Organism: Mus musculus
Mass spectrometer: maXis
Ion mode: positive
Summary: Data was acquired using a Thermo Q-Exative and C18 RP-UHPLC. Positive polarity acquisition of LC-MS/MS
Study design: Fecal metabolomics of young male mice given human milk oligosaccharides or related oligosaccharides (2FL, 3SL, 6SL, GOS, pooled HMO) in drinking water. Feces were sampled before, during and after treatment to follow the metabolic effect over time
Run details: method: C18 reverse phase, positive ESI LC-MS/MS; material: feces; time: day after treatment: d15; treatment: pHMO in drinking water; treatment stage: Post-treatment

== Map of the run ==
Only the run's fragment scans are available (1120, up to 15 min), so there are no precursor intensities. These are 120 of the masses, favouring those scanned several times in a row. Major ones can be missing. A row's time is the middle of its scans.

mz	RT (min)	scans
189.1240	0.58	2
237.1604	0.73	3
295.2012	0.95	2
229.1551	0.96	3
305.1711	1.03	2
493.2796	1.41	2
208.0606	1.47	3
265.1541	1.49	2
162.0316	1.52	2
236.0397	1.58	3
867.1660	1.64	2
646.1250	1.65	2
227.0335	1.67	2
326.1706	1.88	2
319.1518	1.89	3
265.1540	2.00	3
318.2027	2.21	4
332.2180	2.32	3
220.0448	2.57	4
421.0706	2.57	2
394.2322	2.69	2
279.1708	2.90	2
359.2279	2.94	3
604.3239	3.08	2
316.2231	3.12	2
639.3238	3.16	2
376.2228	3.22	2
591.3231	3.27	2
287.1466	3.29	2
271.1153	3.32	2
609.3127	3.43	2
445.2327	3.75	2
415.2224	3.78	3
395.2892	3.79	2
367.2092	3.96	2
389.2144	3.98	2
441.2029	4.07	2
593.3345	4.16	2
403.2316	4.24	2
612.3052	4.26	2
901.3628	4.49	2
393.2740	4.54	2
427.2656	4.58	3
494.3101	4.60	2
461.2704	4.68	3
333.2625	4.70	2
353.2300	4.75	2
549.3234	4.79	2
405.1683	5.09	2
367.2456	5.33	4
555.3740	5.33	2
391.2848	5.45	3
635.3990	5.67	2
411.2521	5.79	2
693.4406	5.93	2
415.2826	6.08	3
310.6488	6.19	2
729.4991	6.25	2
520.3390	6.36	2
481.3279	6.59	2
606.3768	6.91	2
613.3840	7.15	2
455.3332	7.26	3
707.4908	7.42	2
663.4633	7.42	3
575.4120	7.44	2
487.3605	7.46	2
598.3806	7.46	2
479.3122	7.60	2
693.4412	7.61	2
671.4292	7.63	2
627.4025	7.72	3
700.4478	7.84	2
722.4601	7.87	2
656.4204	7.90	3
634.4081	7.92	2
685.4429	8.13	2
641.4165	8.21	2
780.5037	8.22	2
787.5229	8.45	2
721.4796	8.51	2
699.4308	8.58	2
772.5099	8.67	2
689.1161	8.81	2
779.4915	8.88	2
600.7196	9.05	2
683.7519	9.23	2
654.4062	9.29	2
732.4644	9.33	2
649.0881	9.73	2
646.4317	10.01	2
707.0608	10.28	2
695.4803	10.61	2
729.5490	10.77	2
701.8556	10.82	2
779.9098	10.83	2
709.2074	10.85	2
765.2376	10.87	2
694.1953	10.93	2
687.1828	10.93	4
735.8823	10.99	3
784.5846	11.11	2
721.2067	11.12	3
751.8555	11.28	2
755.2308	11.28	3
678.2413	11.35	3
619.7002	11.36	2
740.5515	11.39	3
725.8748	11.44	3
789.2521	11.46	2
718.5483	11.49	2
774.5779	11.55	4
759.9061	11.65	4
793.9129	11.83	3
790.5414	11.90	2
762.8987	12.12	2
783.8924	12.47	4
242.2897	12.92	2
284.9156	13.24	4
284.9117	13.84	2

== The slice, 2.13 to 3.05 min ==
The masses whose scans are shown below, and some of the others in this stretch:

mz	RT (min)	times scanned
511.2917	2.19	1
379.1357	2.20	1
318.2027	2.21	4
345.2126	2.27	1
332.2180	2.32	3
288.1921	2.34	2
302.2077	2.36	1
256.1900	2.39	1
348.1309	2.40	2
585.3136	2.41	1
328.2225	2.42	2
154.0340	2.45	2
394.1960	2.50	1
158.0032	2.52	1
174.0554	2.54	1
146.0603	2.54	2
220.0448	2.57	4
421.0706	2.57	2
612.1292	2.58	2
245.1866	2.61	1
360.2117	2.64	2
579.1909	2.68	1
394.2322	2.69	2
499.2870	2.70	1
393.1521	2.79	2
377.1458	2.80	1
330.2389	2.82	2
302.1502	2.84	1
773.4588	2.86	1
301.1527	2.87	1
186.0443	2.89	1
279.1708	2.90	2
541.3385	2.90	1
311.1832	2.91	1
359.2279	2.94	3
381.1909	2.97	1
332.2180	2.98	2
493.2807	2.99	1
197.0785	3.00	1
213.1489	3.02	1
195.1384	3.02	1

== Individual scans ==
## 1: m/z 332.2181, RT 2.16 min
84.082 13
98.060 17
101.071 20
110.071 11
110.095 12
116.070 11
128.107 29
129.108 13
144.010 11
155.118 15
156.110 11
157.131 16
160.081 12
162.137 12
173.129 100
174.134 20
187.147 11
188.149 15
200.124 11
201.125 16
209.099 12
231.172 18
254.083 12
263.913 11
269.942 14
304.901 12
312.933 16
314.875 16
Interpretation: Best ion formula, uncertain: C15H30N3O5+. Confidence 0.57.
Fragment ions: 231.172 C11H23N2O3+ | 201.125 C9H17N2O3+ | 187.147 C14H19+ | 173.129 C8H17N2O2+ | 155.118 C8H15N2O+ | 128.107 C7H14NO+ | 116.070 C5H10NO2+ | 110.071 C5H8N3+ | 101.071 C4H9N2O+ | 98.060 C5H8NO+ | 84.082 C5H10N+
Chance of each structure for C15H29N3O5 [M+H]+: Thr-Val-Leu, CC(C)CC(NC(=O)C(NC(=O)C(N)C(C)O)C(C)C)C(=O)O 0.15 | Ser-Leu-Leu, CC(C)CC(NC(=O)C(CC(C)C)NC(=O)C(N)CO)C(=O)O 0.05 | Ser-Ile-Ile, CCC(C)C(NC(=O)C(NC(=O)C(N)CO)C(C)CC)C(=O)O 0.05 | other 0.75

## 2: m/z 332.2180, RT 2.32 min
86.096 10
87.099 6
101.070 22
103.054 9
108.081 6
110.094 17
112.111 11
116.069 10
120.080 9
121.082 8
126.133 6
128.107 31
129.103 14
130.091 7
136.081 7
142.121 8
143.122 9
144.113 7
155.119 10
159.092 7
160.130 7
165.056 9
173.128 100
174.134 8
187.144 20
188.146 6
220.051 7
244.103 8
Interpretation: Best ion formula, uncertain: C15H30N3O5+. This scan alone may not settle the call. Confidence 0.79.
Fragment ions: 187.144 C9H19N2O2+ | 173.128 C8H17N2O2+ | 165.056 C9H9O3+ | 159.092 C10H11N2+ | 144.113 C6H14N3O+ | 129.103 C6H13N2O+ | 128.107 C7H14NO+ | 120.080 C8H10N+ | 112.111 C7H14N+ | 108.081 C7H10N+ | 103.054 C8H7+ | 101.070 C4H9N2O+ | 86.096 C5H12N+
Chance of each structure for C15H29N3O5 [M+H]+: Thr-Val-Leu, CC(C)CC(NC(=O)C(NC(=O)C(N)C(C)O)C(C)C)C(=O)O 0.07 | Ser-Leu-Leu, CC(C)CC(NC(=O)C(CC(C)C)NC(=O)C(N)CO)C(=O)O 0.07 | Ser-Ile-Ile, CCC(C)C(NC(=O)C(NC(=O)C(N)CO)C(C)CC)C(=O)O 0.06 | Ser-Ile-Leu, CCC(C)C(NC(=O)C(N)CO)C(=O)NC(CC(C)C)C(=O)O 0.05 | Ser-Leu-Ile, CCC(C)C(NC(=O)C(CC(C)C)NC(=O)C(N)CO)C(=O)O 0.03 | other 0.72

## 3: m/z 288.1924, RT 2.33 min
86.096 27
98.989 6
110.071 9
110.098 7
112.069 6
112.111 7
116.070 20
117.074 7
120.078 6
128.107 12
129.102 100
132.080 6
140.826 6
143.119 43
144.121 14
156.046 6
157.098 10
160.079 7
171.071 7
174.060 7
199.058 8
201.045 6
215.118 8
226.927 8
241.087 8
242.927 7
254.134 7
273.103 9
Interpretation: Best ion formula, uncertain: C13H26N3O4+. Confidence 0.56.
Fragment ions: 157.098 C7H13N2O2+ | 143.119 C7H15N2O+ | 132.080 C9H10N+ | 129.102 C6H13N2O+ | 128.107 C7H14NO+ | 116.070 C5H10NO2+ | 112.111 C7H14N+ | 110.098 C7H12N+ | 110.071 C5H8N3+ | 86.096 C5H12N+
Chance of each structure for C13H25N3O4 [M+H]+: Gly-Ile-Val, CCC(C)C(NC(=O)CN)C(=O)NC(C(=O)O)C(C)C 0.10 | Gly-Val-Ile, CCC(C)C(NC(=O)C(NC(=O)CN)C(C)C)C(=O)O 0.05 | Gly-Leu-Val, CC(C)CC(NC(=O)CN)C(=O)NC(C(=O)O)C(C)C 0.03 | other 0.82

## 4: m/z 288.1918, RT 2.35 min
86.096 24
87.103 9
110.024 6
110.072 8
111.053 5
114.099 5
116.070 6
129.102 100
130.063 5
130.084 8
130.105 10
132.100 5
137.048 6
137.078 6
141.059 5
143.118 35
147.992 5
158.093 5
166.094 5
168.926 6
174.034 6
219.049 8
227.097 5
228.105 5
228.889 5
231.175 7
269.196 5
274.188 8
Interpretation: Ion C13H26N3O4+, likely [M+H]+ of C13H25N3O4; structure open. Confidence 0.94.
Fragment ions: 143.118 C7H15N2O+ | 129.102 C6H13N2O+ | 116.070 C5H10NO2+ | 110.024 C5H4NO2+ | 86.096 C5H12N+
Chance of each structure for C13H25N3O4 [M+H]+: Gly-Val-Ile, CCC(C)C(NC(=O)C(NC(=O)CN)C(C)C)C(=O)O 0.15 | Val-Gly-Ile, CCC(C)C(NC(=O)CNC(=O)C(N)C(C)C)C(=O)O 0.14 | Gly-Ile-Val, CCC(C)C(NC(=O)CN)C(=O)NC(C(=O)O)C(C)C 0.09 | Gly-Val-Leu, CC(C)CC(NC(=O)C(NC(=O)CN)C(C)C)C(=O)O 0.05 | other 0.57

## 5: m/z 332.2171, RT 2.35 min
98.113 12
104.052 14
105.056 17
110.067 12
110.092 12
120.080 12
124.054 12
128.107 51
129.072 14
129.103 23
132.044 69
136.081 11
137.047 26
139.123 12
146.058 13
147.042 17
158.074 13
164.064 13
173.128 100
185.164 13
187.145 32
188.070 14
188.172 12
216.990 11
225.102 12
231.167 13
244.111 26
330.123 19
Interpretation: Ion C15H30N3O5+, likely [M+H]+ of C15H29N3O5; structure open. This scan alone may not settle the call. Confidence 0.86.
Fragment ions: 187.145 C9H19N2O2+ | 185.164 C10H21N2O+ | 173.128 C8H17N2O2+ | 139.123 C8H15N2+ | 132.044 C8H6NO+ | 129.103 C6H13N2O+ | 128.107 C7H14NO+ | 120.080 C8H10N+
Chance of each structure for C15H29N3O5 [M+H]+: Thr-Val-Ile, CCC(C)C(NC(=O)C(NC(=O)C(N)C(C)O)C(C)C)C(=O)O 0.15 | Thr-Val-Leu, CC(C)CC(NC(=O)C(NC(=O)C(N)C(C)O)C(C)C)C(=O)O 0.14 | other 0.71

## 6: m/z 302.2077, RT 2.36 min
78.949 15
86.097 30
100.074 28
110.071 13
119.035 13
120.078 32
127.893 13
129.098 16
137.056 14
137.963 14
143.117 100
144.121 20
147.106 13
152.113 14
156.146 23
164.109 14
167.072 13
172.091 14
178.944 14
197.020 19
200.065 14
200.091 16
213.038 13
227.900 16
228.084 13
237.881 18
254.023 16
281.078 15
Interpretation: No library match. Formula: undetermined. Fragments with one fitting formula: 86.097 C5H12N+.

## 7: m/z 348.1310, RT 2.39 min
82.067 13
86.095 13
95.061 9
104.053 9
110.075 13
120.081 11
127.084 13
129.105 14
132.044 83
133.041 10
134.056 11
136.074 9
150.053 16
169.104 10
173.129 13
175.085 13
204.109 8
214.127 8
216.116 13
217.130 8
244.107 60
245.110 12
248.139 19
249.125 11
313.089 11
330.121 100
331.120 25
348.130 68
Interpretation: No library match. Candidate ion formulas, none certain: C15H18N5O5+, score 0.55. If right, neutral C15H17N5O5, [M+H]+. Under C15H18N5O5+: assigned product ions: 330.121 C15H16N5O4+, 249.125 C13H17N2O3+, 248.139 C13H18N3O2+, 244.107 C13H14N3O2+, 134.056 C3H8N3O3+, 132.044 C8H6NO+, 120.081 C8H10N+, 95.061 C5H7N2+, 86.095 C5H12N+. Mass differences fit H2O to 330.121.

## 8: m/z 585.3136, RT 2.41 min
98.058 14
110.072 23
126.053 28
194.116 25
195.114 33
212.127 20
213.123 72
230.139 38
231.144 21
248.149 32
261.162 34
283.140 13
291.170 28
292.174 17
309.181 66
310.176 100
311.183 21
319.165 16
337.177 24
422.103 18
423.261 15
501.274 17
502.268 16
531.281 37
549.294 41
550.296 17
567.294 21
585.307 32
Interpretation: Ion C27H45N4O10+, likely [M+H]+ of C27H44N4O10; structure open. Confidence 0.90. Likely class: Carboxylic acids and derivatives.
Fragment ions: 585.307 C27H45N4O10+ (precursor) | 549.294 C27H41N4O8+ loss of 2 H2O | 531.281 C27H39N4O7+ loss of 3 H2O | 501.274 C26H37N4O6+ | 423.261 C21H35N4O5+ | 337.177 C17H25N2O5+ | 319.165 C17H23N2O4+ | 310.176 C15H24N3O4+ | 309.181 C16H25N2O4+ | 292.174 C13H26NO6+ | 291.170 C16H23N2O3+ | 261.162 C20H21+ | 248.149 C11H22NO5+ | 231.144 C9H19N4O3+ | 230.139 C11H20NO4+ | 213.123 C10H17N2O3+ | 195.114 C10H15N2O2+
Chance of each structure for C27H44N4O10 [M+H]+: CC(C)CC(NCC(=O)C(O)C(O)C(O)CO)C(=O)N1CCCC1C(=O)N1CCCC1C(=O)N1CCCC1C(=O)O (in silico) 0.15 | CCC(C)C(NCC(=O)C(O)C(O)C(O)CO)C(=O)N1CCCC1C(=O)N1CCCC1C(=O)N1CCCC1C(=O)O (in silico) 0.05 | other 0.80

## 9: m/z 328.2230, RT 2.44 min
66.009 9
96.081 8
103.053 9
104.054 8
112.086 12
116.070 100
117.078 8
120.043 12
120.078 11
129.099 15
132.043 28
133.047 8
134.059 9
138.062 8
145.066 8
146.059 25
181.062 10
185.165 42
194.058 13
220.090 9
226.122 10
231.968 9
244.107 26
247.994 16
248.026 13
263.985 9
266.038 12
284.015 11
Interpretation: Best ion formula, uncertain: C16H30N3O4+. Confidence 0.54.
Fragment ions: 185.165 C10H21N2O+ | 146.059 C9H8NO+ | 134.059 C8H8NO+ | 132.043 C8H6NO+ | 120.043 C7H6NO+ | 116.070 C5H10NO2+ | 112.086 C5H10N3+ | 103.053 C8H7+ | 96.081 C6H10N+
Chance of each structure for C16H29N3O4 [M+H]+: Ile-Val-Pro, CCC(C)C(N)C(=O)NC(C(=O)N1CCCC1C(=O)O)C(C)C 0.16 | Leu-Val-Pro, CC(C)CC(N)C(=O)NC(C(=O)N1CCCC1C(=O)O)C(C)C 0.09 | Val-Leu-Pro, CC(C)CC(NC(=O)C(N)C(C)C)C(=O)N1CCCC1C(=O)O 0.08 | Val-Ile-Pro, CCC(C)C(NC(=O)C(N)C(C)C)C(=O)N1CCCC1C(=O)O 0.06 | other 0.61

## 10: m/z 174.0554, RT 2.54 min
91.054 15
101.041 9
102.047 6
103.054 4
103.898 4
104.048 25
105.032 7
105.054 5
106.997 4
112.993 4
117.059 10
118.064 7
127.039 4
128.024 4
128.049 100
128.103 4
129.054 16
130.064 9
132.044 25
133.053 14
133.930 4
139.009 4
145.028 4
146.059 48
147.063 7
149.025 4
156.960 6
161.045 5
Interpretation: The ion is C10H8NO2+. Confidence 1.00. Likely class: Indoles and derivatives.
Fragment ions: 146.059 C9H8NO+ loss of CO | 145.028 C9H5O2+ loss of CH3N | 132.044 C8H6NO+ loss of C2H2O | 130.064 C9H8N+ loss of CO2 | 128.049 C9H6N+ loss of CH2O2 | 118.064 C8H8N+ loss of C2O2 | 103.054 C8H7+ loss of C2HNO2 | 91.054 C7H7+ loss of C3HNO2

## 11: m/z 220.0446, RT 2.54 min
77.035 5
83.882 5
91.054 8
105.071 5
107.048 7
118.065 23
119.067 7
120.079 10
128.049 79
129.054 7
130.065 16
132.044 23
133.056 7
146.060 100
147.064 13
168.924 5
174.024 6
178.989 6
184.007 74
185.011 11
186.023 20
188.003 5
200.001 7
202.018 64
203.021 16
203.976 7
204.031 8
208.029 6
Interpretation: Best ion formula, uncertain: C11H10NO2S+. This scan alone may not settle the call. Confidence 0.75.
Fragment ions: 146.060 C9H8NO+ loss of C2H2OS | 132.044 C8H6NO+ loss of C3H4OS | 130.065 C9H8N+ loss of C2H2O2S | 128.049 C9H6N+ loss of C2H4O2S | 118.065 C8H8N+ | 107.048 C7H7O+ | 91.054 C7H7+

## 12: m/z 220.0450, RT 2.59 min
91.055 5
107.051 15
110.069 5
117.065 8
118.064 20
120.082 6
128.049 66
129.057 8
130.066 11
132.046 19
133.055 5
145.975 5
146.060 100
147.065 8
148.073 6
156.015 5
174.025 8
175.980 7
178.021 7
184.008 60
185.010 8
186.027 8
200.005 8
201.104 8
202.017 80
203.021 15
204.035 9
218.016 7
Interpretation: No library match. Formula: undetermined. Fragments with one fitting formula: 130.066 C9H8N+, 91.055 C7H7+.

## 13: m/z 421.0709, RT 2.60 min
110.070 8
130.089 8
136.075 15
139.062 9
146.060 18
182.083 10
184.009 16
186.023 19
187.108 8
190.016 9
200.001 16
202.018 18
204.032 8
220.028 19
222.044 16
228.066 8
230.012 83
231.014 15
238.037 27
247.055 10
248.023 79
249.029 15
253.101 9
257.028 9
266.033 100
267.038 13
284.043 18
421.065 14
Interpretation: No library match. Candidate ion formulas, none certain: C18H17N2O8S+, score 0.16.

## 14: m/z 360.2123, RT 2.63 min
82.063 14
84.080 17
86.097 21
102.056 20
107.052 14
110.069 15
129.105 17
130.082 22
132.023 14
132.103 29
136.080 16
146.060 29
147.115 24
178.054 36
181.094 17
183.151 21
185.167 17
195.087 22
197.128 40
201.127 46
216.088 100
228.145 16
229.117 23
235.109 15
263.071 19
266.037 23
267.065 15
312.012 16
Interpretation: Ion C16H30N3O6+, likely [M+H]+ of C16H29N3O6; structure open. This scan alone may not settle the call. Confidence 0.83.
Fragment ions: 229.117 C10H17N2O4+ | 216.088 C9H14NO5+ | 201.127 C14H17O+ | 197.128 C10H17N2O2+ | 195.087 C7H15O6+ | 146.060 C9H8NO+ | 132.103 C6H14NO2+ | 102.056 C4H8NO2+ | 86.097 C5H12N+ | 84.080 C5H10N+

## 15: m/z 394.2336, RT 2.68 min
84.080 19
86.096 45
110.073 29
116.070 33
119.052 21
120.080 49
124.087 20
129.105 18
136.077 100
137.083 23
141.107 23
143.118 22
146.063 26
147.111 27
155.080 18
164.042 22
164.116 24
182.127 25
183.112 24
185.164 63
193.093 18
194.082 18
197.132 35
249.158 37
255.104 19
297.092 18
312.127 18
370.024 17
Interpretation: Best ion formula, uncertain: C20H32N3O5+. The call may need more than this one scan. Confidence 0.51.
Fragment ions: 249.158 C14H21N2O2+ | 197.132 C15H17+ | 194.082 C10H12NO3+ | 185.164 C10H21N2O+ | 183.112 C9H15N2O2+ | 155.080 C7H11N2O2+ | 143.118 C7H15N2O+ | 136.077 C8H10NO+ | 124.087 C6H10N3+ | 120.080 C8H10N+ | 116.070 C5H10NO2+ | 86.096 C5H12N+ | 84.080 C5H10N+

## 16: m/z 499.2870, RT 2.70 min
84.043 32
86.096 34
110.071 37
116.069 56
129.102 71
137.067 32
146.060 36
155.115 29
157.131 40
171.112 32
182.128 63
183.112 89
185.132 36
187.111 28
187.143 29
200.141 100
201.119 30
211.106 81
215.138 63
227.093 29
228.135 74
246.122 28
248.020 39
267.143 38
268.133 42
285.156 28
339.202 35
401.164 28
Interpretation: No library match. Formula: undetermined. Fragments with one fitting formula: 116.069 C5H10NO2+, 86.096 C5H12N+.

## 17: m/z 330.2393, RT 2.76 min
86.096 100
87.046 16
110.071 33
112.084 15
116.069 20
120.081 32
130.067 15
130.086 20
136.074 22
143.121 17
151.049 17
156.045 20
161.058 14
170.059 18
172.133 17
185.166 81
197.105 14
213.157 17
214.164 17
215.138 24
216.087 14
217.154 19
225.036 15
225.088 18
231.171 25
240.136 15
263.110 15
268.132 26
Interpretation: Best ion formula, uncertain: C16H32N3O4+. This scan alone may not settle the call.

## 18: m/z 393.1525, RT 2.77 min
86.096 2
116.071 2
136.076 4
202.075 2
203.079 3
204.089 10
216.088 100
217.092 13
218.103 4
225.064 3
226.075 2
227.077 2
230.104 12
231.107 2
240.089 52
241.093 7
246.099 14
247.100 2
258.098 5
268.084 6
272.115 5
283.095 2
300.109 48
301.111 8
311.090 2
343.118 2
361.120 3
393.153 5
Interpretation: Tentatively COC(=O)NC(C(=O)OC)C(O)Cc1c(C)nc2n(C)c3nc[nH]c3c(=O)n12 (C16H20N6O6, [M+H]+). Confidence 0.65. Likely class: Carboxylic acids and derivatives.
Fragment ions: 393.153 C16H21N6O6+ (precursor) | 300.109 C14H14N5O3+ loss of C2H7NO3 | 240.089 C12H10N5O+ | 230.104 C11H12N5O+ | 204.089 C9H10N5O+ | 136.076 C8H10NO+
Chance of each structure for C16H20N6O6 [M+H]+: COC(=O)NC(C(=O)OC)C(O)Cc1c(C)nc2n(C)c3nc[nH]c3c(=O)n12 0.65 | COC(=O)NC(CC(O)c1c(C)nc2n(C)c3nc[nH]c3c(=O)n12)C(=O)OC (in silico) 0.03 | other 0.32

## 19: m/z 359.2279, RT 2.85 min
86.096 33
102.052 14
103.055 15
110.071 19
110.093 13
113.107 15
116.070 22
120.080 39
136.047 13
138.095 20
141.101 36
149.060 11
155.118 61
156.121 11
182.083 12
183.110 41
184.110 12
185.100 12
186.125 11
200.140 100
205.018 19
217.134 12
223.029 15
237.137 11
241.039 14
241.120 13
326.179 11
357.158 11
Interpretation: Ion C16H31N4O5+, likely [M+H]+ of C16H30N4O5; structure open. Confidence 0.88. Likely class: Polypeptides. This scan alone may not settle the call.
Fragment ions: 217.134 C13H17N2O+ | 200.140 C9H18N3O2+ | 186.125 C8H16N3O2+ | 183.110 C4H15N4O4+ | 155.118 C8H15N2O+ | 149.060 C9H9O2+ | 141.101 C7H13N2O+ | 120.080 C8H10N+ | 116.070 C5H10NO2+ | 113.107 C6H13N2+ | 110.071 C5H8N3+ | 103.055 C8H7+ | 86.096 C5H12N+
Chance of each structure for C16H30N4O5 [M+H]+: Asn-Leu-Leu, CC(C)CC(NC(=O)C(CC(C)C)NC(=O)C(N)CC(N)=O)C(=O)O 0.24 | other 0.76

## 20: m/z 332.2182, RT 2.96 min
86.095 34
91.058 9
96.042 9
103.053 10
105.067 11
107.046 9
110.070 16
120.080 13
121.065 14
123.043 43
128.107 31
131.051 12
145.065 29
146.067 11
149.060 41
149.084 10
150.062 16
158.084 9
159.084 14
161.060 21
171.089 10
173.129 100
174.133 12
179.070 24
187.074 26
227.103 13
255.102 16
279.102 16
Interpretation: Best ion formula, uncertain: C15H30N3O5+. Confidence 0.66.
Fragment ions: 179.070 C10H11O3+ | 173.129 C8H17N2O2+ | 161.060 C10H9O2+ | 149.060 C9H9O2+ | 145.065 C10H9O+ | 128.107 C7H14NO+ | 123.043 C7H7O2+ | 121.065 C8H9O+ | 120.080 C8H10N+ | 110.070 C5H8N3+ | 107.046 C2H7N2O3+ | 103.053 C8H7+ | 86.095 C5H12N+
Chance of each structure for C15H29N3O5 [M+H]+: Marimastat, CNC(=O)C(NC(=O)C(CC(C)C)C(O)C(=O)NO)C(C)(C)C 0.11 | Ser-Leu-Leu, CC(C)CC(NC(=O)C(CC(C)C)NC(=O)C(N)CO)C(=O)O 0.04 | Ser-Ile-Leu, CCC(C)C(NC(=O)C(N)CO)C(=O)NC(CC(C)C)C(=O)O 0.04 | Ser-Ile-Ile, CCC(C)C(NC(=O)C(NC(=O)C(N)CO)C(C)CC)C(=O)O 0.03 | other 0.78

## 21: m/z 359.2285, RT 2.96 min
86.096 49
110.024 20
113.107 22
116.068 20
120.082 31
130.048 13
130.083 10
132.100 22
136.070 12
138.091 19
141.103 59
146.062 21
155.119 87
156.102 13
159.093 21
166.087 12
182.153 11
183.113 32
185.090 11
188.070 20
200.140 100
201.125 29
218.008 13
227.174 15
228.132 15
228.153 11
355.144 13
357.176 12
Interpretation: [M+H]+ of C16H30N4O5; a weak lead is Asn-Ile-Leu, CCC(C)C(NC(=O)C(N)CC(N)=O)C(=O)NC(CC(C)C)C(=O)O or something close to it. Confidence 0.52.
Fragment ions: 227.174 C12H23N2O2+ | 200.140 C9H18N3O2+ | 188.070 C11H10NO2+ | 183.113 C9H15N2O2+ | 182.153 C11H20NO+ | 166.087 C9H12NO2+ | 159.093 C10H11N2+ | 156.102 C8H14NO2+ | 155.119 C8H15N2O+ | 141.103 C7H13N2O+ | 138.091 C8H12NO+ | 113.107 C6H13N2+ | 110.024 C5H4NO2+ | 86.096 C5H12N+

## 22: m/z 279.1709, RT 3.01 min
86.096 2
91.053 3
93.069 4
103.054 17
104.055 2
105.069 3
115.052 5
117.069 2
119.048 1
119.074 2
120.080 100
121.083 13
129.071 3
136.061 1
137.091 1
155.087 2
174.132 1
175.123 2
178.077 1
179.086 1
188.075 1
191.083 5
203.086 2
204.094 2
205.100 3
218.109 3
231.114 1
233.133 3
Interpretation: [M+H]+ of C15H22N2O3; a weak lead is 2-[[(2S)-2-amino-3-phenylpropanoyl]amino]hexanoic acid, CCCCC(NC(=O)C(N)Cc1ccccc1)C(=O)O or something close to it. Confidence 0.52. Likely class: Carboxylic acids and derivatives.
Fragment ions: 191.083 C10H11N2O2+ loss of C5H12O | 120.080 C8H10N+ | 103.054 C8H7+ | 93.069 C7H9+

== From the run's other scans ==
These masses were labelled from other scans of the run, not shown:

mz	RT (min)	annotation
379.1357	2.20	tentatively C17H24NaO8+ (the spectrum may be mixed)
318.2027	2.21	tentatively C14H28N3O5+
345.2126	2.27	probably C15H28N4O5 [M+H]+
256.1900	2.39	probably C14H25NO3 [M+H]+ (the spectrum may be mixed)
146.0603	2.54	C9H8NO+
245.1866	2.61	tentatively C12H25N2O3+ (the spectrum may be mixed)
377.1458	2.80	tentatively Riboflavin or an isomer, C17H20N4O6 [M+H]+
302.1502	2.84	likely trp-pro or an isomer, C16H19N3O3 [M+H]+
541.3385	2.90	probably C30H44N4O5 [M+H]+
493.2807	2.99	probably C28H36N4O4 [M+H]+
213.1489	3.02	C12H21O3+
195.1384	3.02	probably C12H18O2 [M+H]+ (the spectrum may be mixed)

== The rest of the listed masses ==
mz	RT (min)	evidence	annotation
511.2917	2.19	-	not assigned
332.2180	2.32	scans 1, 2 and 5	probably C15H29N3O5 [M+H]+
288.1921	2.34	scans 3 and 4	probably C13H25N3O4 [M+H]+
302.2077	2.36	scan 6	not assigned
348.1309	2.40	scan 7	not assigned
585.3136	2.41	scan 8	probably C27H44N4O10 [M+H]+
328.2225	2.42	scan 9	tentatively C16H30N3O4+
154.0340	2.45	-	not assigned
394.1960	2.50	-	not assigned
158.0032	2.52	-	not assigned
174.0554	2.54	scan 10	C10H8NO2+
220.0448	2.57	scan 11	tentatively C11H10NO2S+
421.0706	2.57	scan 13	not assigned
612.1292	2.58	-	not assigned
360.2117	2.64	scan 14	probably C16H29N3O6 [M+H]+
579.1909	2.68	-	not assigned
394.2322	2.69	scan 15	tentatively C20H32N3O5+
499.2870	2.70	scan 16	not assigned
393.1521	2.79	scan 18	tentatively COC(=O)NC(C(=O)OC)C(O)Cc1c(C)nc2n(C)c3nc[nH]c3c(=O)n12, C16H20N6O6 [M+H]+
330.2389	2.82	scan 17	tentatively C16H32N3O4+
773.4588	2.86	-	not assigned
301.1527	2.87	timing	probably [M+Na]+ of the molecule that gives 279.1708 (C15H22N2O3)
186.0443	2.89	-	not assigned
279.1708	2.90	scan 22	tentatively 2-[[(2S)-2-amino-3-phenylpropanoyl]amino]hexanoic acid or an isomer, C15H22N2O3 [M+H]+
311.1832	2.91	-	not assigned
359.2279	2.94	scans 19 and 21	tentatively Asn-Ile-Leu or an isomer, C16H30N4O5 [M+H]+
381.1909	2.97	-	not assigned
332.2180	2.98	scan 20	tentatively C15H30N3O5+
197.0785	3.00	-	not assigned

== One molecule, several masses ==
- At 2.90 min, 2 masses probably come from one molecule, tentatively 2-[[(2S)-2-amino-3-phenylpropanoyl]amino]hexanoic acid or an isomer (C15H22N2O3): 279.1708 [M+H]+ and 301.1527 [M+Na]+.